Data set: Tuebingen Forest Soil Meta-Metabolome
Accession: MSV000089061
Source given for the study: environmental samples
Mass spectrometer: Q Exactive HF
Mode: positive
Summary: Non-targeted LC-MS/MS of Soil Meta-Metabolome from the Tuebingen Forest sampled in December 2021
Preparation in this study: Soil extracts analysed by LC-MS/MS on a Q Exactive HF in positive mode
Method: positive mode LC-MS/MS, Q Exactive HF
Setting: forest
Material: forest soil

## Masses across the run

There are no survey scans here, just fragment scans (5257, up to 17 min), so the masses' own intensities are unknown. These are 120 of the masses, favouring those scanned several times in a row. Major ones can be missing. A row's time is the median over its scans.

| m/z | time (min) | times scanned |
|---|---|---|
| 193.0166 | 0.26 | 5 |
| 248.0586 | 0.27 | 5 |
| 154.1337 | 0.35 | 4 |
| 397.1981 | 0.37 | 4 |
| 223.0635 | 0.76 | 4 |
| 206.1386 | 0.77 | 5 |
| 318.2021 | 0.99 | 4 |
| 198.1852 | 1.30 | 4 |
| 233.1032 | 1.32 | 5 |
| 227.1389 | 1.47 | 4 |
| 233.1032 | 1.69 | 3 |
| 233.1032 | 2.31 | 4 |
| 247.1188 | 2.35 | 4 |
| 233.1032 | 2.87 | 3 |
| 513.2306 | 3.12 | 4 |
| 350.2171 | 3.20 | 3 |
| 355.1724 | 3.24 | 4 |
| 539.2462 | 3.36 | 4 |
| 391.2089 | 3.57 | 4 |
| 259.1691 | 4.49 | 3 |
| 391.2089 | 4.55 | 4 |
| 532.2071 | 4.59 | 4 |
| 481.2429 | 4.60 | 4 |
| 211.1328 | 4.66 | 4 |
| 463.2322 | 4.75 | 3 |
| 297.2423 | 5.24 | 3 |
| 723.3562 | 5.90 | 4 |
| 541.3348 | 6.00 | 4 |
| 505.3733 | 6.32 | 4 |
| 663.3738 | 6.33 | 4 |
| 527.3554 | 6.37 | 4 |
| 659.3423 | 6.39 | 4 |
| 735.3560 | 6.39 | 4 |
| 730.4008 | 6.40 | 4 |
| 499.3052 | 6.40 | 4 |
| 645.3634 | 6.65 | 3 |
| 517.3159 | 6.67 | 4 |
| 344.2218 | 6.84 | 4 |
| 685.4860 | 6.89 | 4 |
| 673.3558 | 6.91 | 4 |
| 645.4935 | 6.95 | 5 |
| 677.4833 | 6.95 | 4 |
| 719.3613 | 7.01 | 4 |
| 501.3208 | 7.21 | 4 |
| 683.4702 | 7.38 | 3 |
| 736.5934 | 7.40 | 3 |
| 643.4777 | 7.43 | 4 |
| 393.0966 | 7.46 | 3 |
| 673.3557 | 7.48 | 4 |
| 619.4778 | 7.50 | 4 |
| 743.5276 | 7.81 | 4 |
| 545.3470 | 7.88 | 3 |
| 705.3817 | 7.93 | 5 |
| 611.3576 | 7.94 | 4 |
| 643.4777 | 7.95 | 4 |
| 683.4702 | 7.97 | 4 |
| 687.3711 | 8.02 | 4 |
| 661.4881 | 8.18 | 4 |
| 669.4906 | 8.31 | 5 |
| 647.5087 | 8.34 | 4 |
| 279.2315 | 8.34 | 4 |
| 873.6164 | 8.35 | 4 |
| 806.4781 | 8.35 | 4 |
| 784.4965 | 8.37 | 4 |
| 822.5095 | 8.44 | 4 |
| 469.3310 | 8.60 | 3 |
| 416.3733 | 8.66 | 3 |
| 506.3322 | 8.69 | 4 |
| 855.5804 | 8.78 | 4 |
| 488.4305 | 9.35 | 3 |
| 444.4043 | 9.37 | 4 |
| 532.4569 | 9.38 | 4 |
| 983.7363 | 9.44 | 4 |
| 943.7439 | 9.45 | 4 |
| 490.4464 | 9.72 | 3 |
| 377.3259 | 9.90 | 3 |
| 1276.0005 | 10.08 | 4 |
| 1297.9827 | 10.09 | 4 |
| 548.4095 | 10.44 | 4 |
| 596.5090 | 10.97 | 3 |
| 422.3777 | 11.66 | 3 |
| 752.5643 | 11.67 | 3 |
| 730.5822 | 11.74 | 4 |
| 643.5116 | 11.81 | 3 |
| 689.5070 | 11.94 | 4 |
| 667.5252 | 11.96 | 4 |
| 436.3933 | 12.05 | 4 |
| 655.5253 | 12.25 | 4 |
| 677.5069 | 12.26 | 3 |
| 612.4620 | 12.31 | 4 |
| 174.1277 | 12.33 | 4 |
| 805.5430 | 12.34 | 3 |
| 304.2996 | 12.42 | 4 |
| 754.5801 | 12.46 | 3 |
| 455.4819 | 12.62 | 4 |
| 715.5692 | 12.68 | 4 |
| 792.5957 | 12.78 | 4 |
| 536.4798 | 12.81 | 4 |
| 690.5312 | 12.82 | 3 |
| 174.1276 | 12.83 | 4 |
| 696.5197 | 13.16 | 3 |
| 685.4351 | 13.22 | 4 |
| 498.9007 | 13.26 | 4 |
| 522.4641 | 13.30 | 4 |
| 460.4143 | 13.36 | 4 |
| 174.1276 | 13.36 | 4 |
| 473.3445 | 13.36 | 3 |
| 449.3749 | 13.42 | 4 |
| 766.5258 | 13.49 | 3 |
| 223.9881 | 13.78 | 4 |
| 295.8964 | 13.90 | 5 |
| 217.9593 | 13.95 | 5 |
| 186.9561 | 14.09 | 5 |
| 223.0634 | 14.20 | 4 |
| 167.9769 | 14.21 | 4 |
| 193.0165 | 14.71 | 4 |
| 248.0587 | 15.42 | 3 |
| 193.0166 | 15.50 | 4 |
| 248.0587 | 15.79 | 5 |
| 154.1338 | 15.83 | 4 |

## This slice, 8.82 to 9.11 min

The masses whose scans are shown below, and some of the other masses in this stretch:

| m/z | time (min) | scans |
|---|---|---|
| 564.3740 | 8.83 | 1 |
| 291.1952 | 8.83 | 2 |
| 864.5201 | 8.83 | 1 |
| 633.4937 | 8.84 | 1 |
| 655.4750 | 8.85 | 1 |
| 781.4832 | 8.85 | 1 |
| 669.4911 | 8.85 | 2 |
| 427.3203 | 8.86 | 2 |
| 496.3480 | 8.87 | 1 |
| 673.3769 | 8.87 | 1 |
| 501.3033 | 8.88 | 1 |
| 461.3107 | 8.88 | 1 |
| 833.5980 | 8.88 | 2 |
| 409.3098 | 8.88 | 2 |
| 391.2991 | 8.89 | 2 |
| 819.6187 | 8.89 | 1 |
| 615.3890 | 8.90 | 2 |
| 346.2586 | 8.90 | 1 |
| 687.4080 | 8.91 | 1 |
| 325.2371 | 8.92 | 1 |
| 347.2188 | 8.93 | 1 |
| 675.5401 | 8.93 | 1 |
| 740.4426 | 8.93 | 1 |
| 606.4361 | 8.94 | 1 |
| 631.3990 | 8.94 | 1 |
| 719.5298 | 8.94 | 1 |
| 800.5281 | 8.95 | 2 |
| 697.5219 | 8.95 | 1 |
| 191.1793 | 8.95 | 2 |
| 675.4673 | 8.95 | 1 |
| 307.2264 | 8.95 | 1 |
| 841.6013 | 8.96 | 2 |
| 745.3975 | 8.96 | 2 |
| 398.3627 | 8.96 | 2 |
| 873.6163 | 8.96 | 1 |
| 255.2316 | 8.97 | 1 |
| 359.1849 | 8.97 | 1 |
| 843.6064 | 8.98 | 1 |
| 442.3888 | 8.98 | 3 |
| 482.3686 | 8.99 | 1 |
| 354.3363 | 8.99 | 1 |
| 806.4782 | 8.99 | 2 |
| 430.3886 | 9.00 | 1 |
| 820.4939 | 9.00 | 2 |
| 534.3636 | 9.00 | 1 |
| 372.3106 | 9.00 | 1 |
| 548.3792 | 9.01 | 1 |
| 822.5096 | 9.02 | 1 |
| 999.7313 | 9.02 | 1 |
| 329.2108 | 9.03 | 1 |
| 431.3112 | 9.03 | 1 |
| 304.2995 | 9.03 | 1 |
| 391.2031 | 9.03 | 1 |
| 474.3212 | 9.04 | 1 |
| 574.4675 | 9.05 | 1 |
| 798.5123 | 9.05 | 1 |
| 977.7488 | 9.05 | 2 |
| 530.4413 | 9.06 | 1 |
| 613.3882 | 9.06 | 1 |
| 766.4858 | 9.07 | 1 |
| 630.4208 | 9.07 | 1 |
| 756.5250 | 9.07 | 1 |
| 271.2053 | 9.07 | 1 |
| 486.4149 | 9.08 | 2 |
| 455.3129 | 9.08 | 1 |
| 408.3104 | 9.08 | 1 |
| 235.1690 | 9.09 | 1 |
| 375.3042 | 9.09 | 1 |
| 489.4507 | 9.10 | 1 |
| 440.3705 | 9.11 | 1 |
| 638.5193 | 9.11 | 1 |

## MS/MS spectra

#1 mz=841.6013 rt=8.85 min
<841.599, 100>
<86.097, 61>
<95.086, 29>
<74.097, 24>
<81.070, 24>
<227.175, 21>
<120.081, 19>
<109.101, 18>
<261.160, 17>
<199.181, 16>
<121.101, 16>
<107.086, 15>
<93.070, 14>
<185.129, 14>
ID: Fragments with one fitting formula: 120.081 C8H10N+, 109.101 C8H13+, 107.086 C8H11+, 95.086 C7H11+, 93.070 C7H9+, 86.097 C5H12N+, 81.070 C6H9+. Possible markers: 120.081 (phenylalanine immonium), 86.097 (leucine or isoleucine immonium). Formula: undetermined. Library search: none.

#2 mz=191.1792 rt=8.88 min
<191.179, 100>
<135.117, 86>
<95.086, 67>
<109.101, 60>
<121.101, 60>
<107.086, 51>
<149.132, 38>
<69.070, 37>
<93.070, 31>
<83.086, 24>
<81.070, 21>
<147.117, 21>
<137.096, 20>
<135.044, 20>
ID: Composition C14H23+; not identified further.
Fragment ions: 191.179 precursor | 149.132 C11H17+ (loss of C3H6) | 109.101 C8H13+ (loss of C6H10) | 107.086 C8H11+ (loss of C6H12) | 95.086 C7H11+ (loss of C7H12) | 93.070 C7H9+ (loss of C7H14) | 83.086 C6H11+ (loss of C8H12) | 81.070 C6H9+ (loss of C8H14) | 69.070 C5H9+ (loss of C9H14)

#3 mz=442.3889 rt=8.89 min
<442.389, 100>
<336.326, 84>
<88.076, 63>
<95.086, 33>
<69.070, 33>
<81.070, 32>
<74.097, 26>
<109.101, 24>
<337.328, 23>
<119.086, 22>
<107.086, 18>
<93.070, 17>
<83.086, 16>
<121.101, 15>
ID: Ion formula probably C26H52NO4+.
Fragment ions: 442.389 precursor | 336.326 C22H42NO+ (loss of C4H10O3) | 119.086 C9H11+ | 109.101 C8H13+ | 107.086 C8H11+ | 95.086 C7H11+ | 93.070 C7H9+ | 88.076 C4H10NO+ | 83.086 C6H11+ | 81.070 C6H9+ | 74.097 C4H12N+ | 69.070 C5H9+

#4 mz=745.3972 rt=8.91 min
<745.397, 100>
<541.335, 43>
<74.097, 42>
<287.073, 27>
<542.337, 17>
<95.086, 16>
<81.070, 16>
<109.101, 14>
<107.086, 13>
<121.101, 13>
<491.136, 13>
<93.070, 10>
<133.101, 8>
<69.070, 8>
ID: C35H62NaO15+; most likely C35H62O15 as [M+Na]+. No structure assigned. Another ion of the same compound would help confirm this.
Fragment ions: 745.397 precursor | 541.335 C27H50NaO9+ | 491.136 C18H28NaO14+ | 287.073 C10H16NaO8+ | 109.101 C8H13+ | 107.086 C8H11+ | 95.086 C7H11+ | 93.070 C7H9+ | 81.070 C6H9+ | 69.070 C5H9+

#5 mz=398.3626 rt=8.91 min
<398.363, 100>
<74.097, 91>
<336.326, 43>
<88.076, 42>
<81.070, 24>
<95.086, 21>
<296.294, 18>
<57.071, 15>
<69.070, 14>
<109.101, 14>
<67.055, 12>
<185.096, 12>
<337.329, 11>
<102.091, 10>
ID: Composition C24H48NO3+; not identified further.
Fragment ions: 398.363 precursor | 336.326 C22H42NO+ (loss of C2H6O2) | 296.294 C19H38NO+ (loss of C5H10O2) | 109.101 C8H13+ | 95.086 C7H11+ | 81.070 C6H9+ | 69.070 C5H9+ | 67.055 C5H7+ | 57.071 C4H9+

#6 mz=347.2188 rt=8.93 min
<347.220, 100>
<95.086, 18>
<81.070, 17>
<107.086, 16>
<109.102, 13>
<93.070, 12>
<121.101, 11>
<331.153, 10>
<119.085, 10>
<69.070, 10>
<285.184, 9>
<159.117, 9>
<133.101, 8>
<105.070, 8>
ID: Ion formula probably C19H32NaO4+. Another ion of the same compound would help confirm this.
Fragment ions: 347.220 precursor | 285.184 C17H26NaO2+ (loss of C2H6O2) | 119.085 C9H11+ | 109.102 C8H13+ | 107.086 C8H11+ | 105.070 C8H9+ | 95.086 C7H11+ | 93.070 C7H9+ | 81.070 C6H9+ | 69.070 C5H9+

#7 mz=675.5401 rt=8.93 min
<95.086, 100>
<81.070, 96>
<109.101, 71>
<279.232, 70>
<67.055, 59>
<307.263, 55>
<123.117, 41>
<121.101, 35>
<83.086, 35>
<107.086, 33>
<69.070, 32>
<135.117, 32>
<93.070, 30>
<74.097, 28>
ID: Fragments with one fitting formula: 109.101 C8H13+, 107.086 C8H11+, 95.086 C7H11+, 93.070 C7H9+, 83.086 C6H11+, 81.070 C6H9+. Formula: undetermined. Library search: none.

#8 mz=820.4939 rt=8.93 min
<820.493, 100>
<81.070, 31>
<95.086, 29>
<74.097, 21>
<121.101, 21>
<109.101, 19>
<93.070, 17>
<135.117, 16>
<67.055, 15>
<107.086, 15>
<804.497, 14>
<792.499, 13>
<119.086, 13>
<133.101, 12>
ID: Losses from the precursor: CO to 792.499. Fragments with one fitting formula: 119.086 C9H11+, 109.101 C8H13+, 107.086 C8H11+, 95.086 C7H11+, 93.070 C7H9+, 81.070 C6H9+, 74.097 C4H12N+. Formula: undetermined. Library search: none.

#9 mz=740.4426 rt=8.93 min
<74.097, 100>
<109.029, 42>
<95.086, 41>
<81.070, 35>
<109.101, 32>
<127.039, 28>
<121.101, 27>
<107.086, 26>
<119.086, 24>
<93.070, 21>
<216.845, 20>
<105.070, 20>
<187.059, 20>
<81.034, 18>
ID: Comes out with scan 4, and the two masses fit one molecule, C35H62O15, as [M+Na]+ there and [M+NH4]+ here. So this ion is probably C35H66NO15+.
Fragment ions: 187.059 C8H11O5+ | 127.039 C6H7O3+ | 119.086 C9H11+ | 109.101 C8H13+ | 109.029 C6H5O2+ | 107.086 C8H11+ | 105.070 C8H9+ | 95.086 C7H11+ | 93.070 C7H9+ | 81.070 C6H9+ | 81.034 C5H5O+

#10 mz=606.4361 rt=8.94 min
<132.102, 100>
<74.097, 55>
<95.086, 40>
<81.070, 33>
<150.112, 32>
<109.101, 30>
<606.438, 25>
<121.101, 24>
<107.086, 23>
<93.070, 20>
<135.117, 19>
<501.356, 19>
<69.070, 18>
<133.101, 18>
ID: Ion formula probably C35H60NO7+.
Fragment ions: 606.438 precursor | 150.112 C6H16NO3+ | 132.102 C6H14NO2+ | 109.101 C8H13+ | 107.086 C8H11+ | 95.086 C7H11+ | 93.070 C7H9+ | 81.070 C6H9+ | 74.097 C4H12N+ | 69.070 C5H9+

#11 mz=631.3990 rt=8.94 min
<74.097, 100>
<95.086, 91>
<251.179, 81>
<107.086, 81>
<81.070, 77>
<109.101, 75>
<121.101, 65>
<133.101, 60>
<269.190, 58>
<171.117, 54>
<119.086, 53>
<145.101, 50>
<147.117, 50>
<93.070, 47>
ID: Fragments with one fitting formula: 171.117 C13H15+, 119.086 C9H11+, 109.101 C8H13+, 107.086 C8H11+, 95.086 C7H11+, 93.070 C7H9+, 81.070 C6H9+, 74.097 C4H12N+. Formula: undetermined. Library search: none.

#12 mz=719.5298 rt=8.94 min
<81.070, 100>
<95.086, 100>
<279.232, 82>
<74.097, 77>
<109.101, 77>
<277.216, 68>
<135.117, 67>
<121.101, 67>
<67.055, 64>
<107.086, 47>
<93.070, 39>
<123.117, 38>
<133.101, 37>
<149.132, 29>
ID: Fragments with one fitting formula: 149.132 C11H17+, 109.101 C8H13+, 107.086 C8H11+, 95.086 C7H11+, 93.070 C7H9+, 81.070 C6H9+. Formula: undetermined. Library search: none.

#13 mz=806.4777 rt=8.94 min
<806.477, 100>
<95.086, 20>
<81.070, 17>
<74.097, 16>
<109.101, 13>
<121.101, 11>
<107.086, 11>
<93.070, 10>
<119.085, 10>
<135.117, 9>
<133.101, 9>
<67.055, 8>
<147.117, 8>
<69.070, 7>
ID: Fragments with one fitting formula: 119.085 C9H11+, 109.101 C8H13+, 107.086 C8H11+, 95.086 C7H11+, 93.070 C7H9+, 81.070 C6H9+, 74.097 C4H12N+, 69.070 C5H9+. Formula: undetermined. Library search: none.

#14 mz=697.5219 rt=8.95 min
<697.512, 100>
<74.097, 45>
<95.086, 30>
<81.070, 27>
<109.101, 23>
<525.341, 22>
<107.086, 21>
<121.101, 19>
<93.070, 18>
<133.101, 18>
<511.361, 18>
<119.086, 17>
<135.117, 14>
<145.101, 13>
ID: Fragments with one fitting formula: 119.086 C9H11+, 109.101 C8H13+, 107.086 C8H11+, 95.086 C7H11+, 93.070 C7H9+, 81.070 C6H9+. Formula: undetermined. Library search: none.

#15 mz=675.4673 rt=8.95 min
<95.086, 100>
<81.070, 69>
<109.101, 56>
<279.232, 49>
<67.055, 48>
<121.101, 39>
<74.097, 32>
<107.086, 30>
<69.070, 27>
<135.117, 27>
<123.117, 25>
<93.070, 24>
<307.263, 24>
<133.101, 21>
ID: Fragments with one fitting formula: 109.101 C8H13+, 107.086 C8H11+, 95.086 C7H11+, 93.070 C7H9+, 81.070 C6H9+. Formula: undetermined. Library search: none.

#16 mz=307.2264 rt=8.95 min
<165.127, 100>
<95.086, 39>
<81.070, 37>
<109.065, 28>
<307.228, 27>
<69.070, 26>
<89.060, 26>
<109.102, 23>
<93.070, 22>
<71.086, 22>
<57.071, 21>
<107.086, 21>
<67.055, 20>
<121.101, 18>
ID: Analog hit: FA 18:3;O | [M+H]+ | delta +12.0000 | +C. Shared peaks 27, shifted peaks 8. Likely C19H30O3, observed as [M+H]+. The link is tentative.
Fragment ions: 307.228 precursor | 165.127 C11H17O+ (loss of C8H14O2) | 109.102 C8H13+ (loss of C11H18O3) | 109.065 C7H9O+ (loss of C12H22O2) | 107.086 C8H11+ | 95.086 C7H11+ | 93.070 C7H9+ | 81.070 C6H9+ | 71.086 C5H11+ | 69.070 C5H9+ | 67.055 C5H7+ | 57.071 C4H9+

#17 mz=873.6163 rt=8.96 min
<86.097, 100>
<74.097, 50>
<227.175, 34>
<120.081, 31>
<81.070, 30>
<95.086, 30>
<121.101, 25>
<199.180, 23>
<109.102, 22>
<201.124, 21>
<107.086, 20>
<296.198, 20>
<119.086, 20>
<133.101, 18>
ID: Fragments with one fitting formula: 120.081 C8H10N+, 119.086 C9H11+, 109.102 C8H13+, 107.086 C8H11+, 95.086 C7H11+, 86.097 C5H12N+, 81.070 C6H9+. Possible markers: 120.081 (phenylalanine immonium), 86.097 (leucine or isoleucine immonium). Formula: undetermined. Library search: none.

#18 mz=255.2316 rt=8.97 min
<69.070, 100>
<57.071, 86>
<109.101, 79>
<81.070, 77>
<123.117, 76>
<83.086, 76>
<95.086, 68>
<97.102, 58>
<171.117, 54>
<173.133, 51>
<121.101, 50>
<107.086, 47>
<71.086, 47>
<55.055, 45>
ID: Composition C16H31O2+; not identified further.
Fragment ions: 109.101 C8H13+ (loss of C8H18O2) | 107.086 C8H11+ | 97.102 C7H13+ (loss of C9H18O2) | 95.086 C7H11+ (loss of C9H20O2) | 83.086 C6H11+ (loss of C10H20O2) | 81.070 C6H9+ (loss of C10H22O2) | 71.086 C5H11+ (loss of C11H20O2) | 69.070 C5H9+ (loss of C11H22O2) | 57.071 C4H9+ (loss of C12H22O2) | 55.055 C4H7+

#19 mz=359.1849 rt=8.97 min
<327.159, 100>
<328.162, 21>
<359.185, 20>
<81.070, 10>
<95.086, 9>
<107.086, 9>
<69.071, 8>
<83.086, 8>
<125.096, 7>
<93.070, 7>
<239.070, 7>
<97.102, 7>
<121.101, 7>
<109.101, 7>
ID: C21H27O5+; most likely C21H26O5 as [M+H]+. No structure assigned.
Fragment ions: 359.185 precursor | 327.159 C20H23O4+ (loss of CH4O) | 125.096 C8H13O+ | 109.101 C8H13+ | 107.086 C8H11+ | 97.102 C7H13+ | 95.086 C7H11+ | 93.070 C7H9+ | 83.086 C6H11+ | 81.070 C6H9+ | 69.071 C5H9+

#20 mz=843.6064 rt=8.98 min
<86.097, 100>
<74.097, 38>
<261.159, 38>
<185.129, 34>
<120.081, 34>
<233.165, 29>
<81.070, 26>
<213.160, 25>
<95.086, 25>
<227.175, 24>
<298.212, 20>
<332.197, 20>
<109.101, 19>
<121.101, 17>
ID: Fragments with one fitting formula: 120.081 C8H10N+, 109.101 C8H13+, 95.086 C7H11+, 86.097 C5H12N+. Possible markers: 120.081 (phenylalanine immonium), 86.097 (leucine or isoleucine immonium). Formula: undetermined. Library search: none.

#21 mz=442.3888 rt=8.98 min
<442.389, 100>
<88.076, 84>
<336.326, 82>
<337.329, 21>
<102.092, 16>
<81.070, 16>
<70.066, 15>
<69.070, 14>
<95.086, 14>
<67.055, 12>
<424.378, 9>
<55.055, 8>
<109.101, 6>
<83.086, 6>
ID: Ion formula probably C26H52NO4+.
Fragment ions: 442.389 precursor | 424.378 C26H50NO3+ (loss of H2O) | 336.326 C22H42NO+ (loss of C4H10O3) | 109.101 C8H13+ | 102.092 C5H12NO+ | 95.086 C7H11+ | 88.076 C4H10NO+ | 83.086 C6H11+ | 81.070 C6H9+ | 70.066 C4H8N+ | 69.070 C5H9+ | 67.055 C5H7+ | 55.055 C4H7+

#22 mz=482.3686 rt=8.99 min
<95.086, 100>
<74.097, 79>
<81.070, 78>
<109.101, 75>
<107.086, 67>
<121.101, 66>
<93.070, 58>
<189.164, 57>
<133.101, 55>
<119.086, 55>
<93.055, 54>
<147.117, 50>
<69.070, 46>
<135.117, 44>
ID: Ion formula probably C24H52NO8+. This spectrum alone may not be enough to confirm it.
Fragment ions: 189.164 C14H21+ | 119.086 C9H11+ | 109.101 C8H13+ | 107.086 C8H11+ | 95.086 C7H11+ | 93.070 C7H9+ | 93.055 C3H9O3+ | 81.070 C6H9+ | 69.070 C5H9+

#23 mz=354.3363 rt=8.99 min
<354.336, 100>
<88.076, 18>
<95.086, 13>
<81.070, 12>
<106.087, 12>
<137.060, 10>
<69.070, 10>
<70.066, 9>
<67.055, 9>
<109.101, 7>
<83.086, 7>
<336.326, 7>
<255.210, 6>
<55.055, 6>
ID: Ion formula probably C22H44NO2+.
Fragment ions: 354.336 precursor | 336.326 C22H42NO+ (loss of H2O) | 109.101 C8H13+ | 106.087 C4H12NO2+ | 95.086 C7H11+ | 88.076 C4H10NO+ | 83.086 C6H11+ | 81.070 C6H9+ | 70.066 C4H8N+ | 69.070 C5H9+ | 67.055 C5H7+ | 55.055 C4H7+

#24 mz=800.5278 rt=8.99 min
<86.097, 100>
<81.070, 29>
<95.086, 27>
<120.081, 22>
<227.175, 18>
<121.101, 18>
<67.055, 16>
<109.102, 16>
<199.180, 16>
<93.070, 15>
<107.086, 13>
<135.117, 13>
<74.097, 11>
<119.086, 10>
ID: Ion formula probably C42H70N7O8+.
Fragment ions: 227.175 C12H23N2O2+ | 199.180 C11H23N2O+ | 120.081 C8H10N+ | 119.086 C9H11+ | 109.102 C8H13+ | 107.086 C8H11+ | 95.086 C7H11+ | 93.070 C7H9+ | 86.097 C5H12N+ | 81.070 C6H9+ | 74.097 C4H12N+ | 67.055 C5H7+

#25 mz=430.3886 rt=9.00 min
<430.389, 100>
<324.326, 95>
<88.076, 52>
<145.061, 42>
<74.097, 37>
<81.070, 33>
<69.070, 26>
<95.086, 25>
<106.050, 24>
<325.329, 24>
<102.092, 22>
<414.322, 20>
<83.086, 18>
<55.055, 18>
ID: Ion formula probably C25H52NO4+.
Fragment ions: 430.389 precursor | 324.326 C21H42NO+ (loss of C4H10O3) | 106.050 C3H8NO3+ | 102.092 C5H12NO+ | 95.086 C7H11+ | 88.076 C4H10NO+ | 83.086 C6H11+ | 81.070 C6H9+ | 74.097 C4H12N+ | 69.070 C5H9+ | 55.055 C4H7+

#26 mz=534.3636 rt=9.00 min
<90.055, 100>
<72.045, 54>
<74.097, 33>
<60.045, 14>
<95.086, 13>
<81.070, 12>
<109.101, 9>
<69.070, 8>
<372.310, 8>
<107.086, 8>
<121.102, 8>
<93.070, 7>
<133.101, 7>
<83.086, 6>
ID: Fragments with one fitting formula: 109.101 C8H13+, 107.086 C8H11+, 95.086 C7H11+, 93.070 C7H9+, 90.055 C3H8NO2+, 83.086 C6H11+, 81.070 C6H9+, 69.070 C5H9+. Formula: undetermined. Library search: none.

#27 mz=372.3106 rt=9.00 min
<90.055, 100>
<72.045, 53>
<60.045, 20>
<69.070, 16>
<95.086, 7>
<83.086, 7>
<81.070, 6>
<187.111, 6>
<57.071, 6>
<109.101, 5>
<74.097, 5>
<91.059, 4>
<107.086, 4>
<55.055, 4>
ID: Composition C21H42NO4+; not identified further.
Fragment ions: 187.111 C13H15O+ | 109.101 C8H13+ | 107.086 C8H11+ | 95.086 C7H11+ | 90.055 C3H8NO2+ | 83.086 C6H11+ | 81.070 C6H9+ | 74.097 C4H12N+ | 72.045 C3H6NO+ | 69.070 C5H9+ | 60.045 C2H6NO+ | 57.071 C4H9+ | 55.055 C4H7+

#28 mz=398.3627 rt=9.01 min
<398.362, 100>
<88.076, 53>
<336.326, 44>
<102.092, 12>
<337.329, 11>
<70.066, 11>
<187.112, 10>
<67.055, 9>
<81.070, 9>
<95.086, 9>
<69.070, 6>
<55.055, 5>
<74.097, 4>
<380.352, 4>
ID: Composition C24H48NO3+; not identified further.
Fragment ions: 398.362 precursor | 380.352 C24H46NO2+ (loss of H2O) | 336.326 C22H42NO+ (loss of C2H6O2) | 95.086 C7H11+ | 81.070 C6H9+ | 69.070 C5H9+ | 67.055 C5H7+ | 55.055 C4H7+

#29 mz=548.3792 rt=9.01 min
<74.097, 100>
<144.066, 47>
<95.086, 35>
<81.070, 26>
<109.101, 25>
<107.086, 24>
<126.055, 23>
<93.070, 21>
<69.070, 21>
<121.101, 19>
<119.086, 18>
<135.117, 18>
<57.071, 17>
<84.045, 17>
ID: Ion formula probably C28H54NO9+. Another ion of the same compound would help confirm this.
Fragment ions: 144.066 C6H10NO3+ | 126.055 C6H8NO2+ | 119.086 C9H11+ | 109.101 C8H13+ | 107.086 C8H11+ | 95.086 C7H11+ | 93.070 C7H9+ | 84.045 C4H6NO+ | 81.070 C6H9+ | 74.097 C4H12N+ | 69.070 C5H9+ | 57.071 C4H9+

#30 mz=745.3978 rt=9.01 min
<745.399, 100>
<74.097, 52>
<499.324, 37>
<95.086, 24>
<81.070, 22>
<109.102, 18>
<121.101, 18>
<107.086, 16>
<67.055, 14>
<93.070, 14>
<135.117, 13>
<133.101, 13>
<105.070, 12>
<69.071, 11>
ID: Fragments with one fitting formula: 109.102 C8H13+, 107.086 C8H11+, 105.070 C8H9+, 95.086 C7H11+, 93.070 C7H9+, 81.070 C6H9+. Formula: undetermined. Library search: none.

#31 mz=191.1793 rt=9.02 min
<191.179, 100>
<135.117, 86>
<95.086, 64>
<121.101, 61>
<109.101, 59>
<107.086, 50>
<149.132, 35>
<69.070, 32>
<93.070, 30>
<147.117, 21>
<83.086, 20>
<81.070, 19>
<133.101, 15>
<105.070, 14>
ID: Composition C14H23+; not identified further.
Fragment ions: 191.179 precursor | 149.132 C11H17+ (loss of C3H6) | 109.101 C8H13+ (loss of C6H10) | 107.086 C8H11+ (loss of C6H12) | 105.070 C8H9+ (loss of C6H14) | 95.086 C7H11+ (loss of C7H12) | 93.070 C7H9+ (loss of C7H14) | 83.086 C6H11+ (loss of C8H12) | 81.070 C6H9+ (loss of C8H14) | 69.070 C5H9+ (loss of C9H14)

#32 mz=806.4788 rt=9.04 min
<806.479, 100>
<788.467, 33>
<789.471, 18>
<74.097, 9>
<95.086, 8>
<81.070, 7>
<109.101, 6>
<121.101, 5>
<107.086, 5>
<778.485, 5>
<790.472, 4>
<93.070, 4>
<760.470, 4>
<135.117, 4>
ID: Losses from the precursor: CO to 778.485. Fragments with one fitting formula: 109.101 C8H13+, 107.086 C8H11+, 95.086 C7H11+, 93.070 C7H9+, 81.070 C6H9+. Formula: undetermined. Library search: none.

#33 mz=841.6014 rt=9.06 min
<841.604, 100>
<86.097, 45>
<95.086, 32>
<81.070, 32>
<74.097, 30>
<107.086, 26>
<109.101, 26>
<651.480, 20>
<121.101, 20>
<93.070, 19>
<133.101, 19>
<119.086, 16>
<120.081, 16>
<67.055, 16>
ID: Fragments with one fitting formula: 120.081 C8H10N+, 119.086 C9H11+, 109.101 C8H13+, 107.086 C8H11+, 95.086 C7H11+, 93.070 C7H9+, 86.097 C5H12N+, 81.070 C6H9+. Possible markers: 120.081 (phenylalanine immonium), 86.097 (leucine or isoleucine immonium). Formula: undetermined. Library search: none.

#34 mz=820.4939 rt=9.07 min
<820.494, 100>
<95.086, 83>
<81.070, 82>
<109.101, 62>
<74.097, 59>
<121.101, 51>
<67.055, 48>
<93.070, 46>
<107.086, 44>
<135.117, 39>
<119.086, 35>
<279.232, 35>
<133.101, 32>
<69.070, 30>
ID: Fragments with one fitting formula: 119.086 C9H11+, 109.101 C8H13+, 107.086 C8H11+, 95.086 C7H11+, 93.070 C7H9+, 81.070 C6H9+, 74.097 C4H12N+. Formula: undetermined. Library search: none.

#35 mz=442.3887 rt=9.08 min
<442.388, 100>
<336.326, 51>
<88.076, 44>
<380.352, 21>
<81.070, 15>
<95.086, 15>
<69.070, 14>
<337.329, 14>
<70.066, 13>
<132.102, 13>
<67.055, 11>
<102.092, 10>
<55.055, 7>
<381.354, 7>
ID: Ion formula probably C26H52NO4+.
Fragment ions: 442.388 precursor | 380.352 C24H46NO2+ (loss of C2H6O2) | 336.326 C22H42NO+ (loss of C4H10O3) | 132.102 C6H14NO2+ | 102.092 C5H12NO+ | 95.086 C7H11+ | 88.076 C4H10NO+ | 81.070 C6H9+ | 70.066 C4H8N+ | 69.070 C5H9+ | 67.055 C5H7+ | 55.055 C4H7+

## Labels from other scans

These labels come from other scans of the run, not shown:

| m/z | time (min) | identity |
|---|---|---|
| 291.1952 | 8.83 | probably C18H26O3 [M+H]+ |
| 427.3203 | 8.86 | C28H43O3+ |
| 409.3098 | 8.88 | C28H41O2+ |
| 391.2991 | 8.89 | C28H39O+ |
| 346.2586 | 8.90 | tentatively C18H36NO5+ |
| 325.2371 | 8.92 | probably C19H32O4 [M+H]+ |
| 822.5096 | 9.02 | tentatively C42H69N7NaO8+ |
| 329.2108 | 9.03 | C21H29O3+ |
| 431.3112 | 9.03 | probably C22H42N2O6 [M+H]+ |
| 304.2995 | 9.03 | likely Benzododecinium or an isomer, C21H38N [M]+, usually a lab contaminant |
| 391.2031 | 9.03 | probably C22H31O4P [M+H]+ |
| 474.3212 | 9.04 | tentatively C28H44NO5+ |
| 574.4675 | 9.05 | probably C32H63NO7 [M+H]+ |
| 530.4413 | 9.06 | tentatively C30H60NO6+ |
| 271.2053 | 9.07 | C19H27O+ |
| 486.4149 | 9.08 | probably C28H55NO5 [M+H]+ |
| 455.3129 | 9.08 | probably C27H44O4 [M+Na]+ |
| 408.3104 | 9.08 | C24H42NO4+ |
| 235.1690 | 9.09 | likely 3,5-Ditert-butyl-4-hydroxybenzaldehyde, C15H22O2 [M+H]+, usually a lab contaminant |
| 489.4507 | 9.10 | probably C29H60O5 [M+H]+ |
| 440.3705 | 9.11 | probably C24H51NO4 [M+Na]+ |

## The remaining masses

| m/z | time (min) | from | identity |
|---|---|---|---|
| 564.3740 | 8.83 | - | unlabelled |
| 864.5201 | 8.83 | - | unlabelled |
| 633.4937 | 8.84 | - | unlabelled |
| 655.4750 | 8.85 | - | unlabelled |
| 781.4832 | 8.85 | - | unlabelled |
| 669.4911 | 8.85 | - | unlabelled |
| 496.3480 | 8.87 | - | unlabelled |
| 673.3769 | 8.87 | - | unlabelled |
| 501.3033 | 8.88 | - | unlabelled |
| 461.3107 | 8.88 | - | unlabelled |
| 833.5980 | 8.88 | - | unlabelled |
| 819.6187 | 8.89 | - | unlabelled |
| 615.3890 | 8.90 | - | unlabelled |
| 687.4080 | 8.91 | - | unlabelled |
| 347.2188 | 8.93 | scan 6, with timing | probably [M+Na]+ of the molecule that gives 325.2371 (C19H32O4) |
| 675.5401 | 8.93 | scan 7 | unlabelled |
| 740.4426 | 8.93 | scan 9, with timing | probably [M+NH4]+ of the molecule that gives 745.3975 (C35H62O15) |
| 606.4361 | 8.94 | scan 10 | tentatively C35H60NO7+ |
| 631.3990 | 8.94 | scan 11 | unlabelled |
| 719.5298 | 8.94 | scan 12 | unlabelled |
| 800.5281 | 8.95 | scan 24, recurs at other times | tentatively C42H70N7O8+ (perhaps background, or a peak's tail) |
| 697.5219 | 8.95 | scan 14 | unlabelled |
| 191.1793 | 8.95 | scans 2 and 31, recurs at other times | C14H23+ (perhaps background, or a peak's tail) |
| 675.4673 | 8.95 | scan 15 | unlabelled |
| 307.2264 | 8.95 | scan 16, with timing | probably [M+H-H2O]+ of the molecule that gives 325.2371 (C19H32O4) |
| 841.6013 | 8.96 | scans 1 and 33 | unlabelled |
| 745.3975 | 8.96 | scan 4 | probably C35H62O15 [M+Na]+ |
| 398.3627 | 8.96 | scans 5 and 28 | C24H48NO3+ |
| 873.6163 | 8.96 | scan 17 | unlabelled |
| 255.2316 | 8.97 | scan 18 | C16H31O2+ |
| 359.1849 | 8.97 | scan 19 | probably C21H26O5 [M+H]+ |
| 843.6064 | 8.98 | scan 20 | unlabelled |
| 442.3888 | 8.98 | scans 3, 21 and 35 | tentatively C26H52NO4+ |
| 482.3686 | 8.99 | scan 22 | tentatively C24H52NO8+ |
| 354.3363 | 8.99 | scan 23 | tentatively C22H44NO2+ |
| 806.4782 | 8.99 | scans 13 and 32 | unlabelled |
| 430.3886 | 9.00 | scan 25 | tentatively C25H52NO4+ |
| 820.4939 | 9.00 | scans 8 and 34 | unlabelled |
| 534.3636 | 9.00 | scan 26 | unlabelled |
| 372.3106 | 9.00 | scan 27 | C21H42NO4+ |
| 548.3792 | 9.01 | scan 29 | tentatively C28H54NO9+ |
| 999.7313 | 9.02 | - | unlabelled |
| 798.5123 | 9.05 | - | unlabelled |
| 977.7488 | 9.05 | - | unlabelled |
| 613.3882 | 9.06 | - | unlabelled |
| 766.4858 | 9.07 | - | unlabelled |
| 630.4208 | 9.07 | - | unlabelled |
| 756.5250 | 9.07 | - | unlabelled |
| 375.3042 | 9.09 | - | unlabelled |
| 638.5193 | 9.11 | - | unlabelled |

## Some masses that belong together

- At 8.92 min, 3 masses probably come from one molecule, C19H32O4: 325.2371 [M+H]+, 347.2188 [M+Na]+ and 307.2264 [M+H-H2O]+.
- At 8.96 min, 2 masses probably come from one molecule, C35H62O15: 745.3975 [M+Na]+ and 740.4426 [M+NH4]+.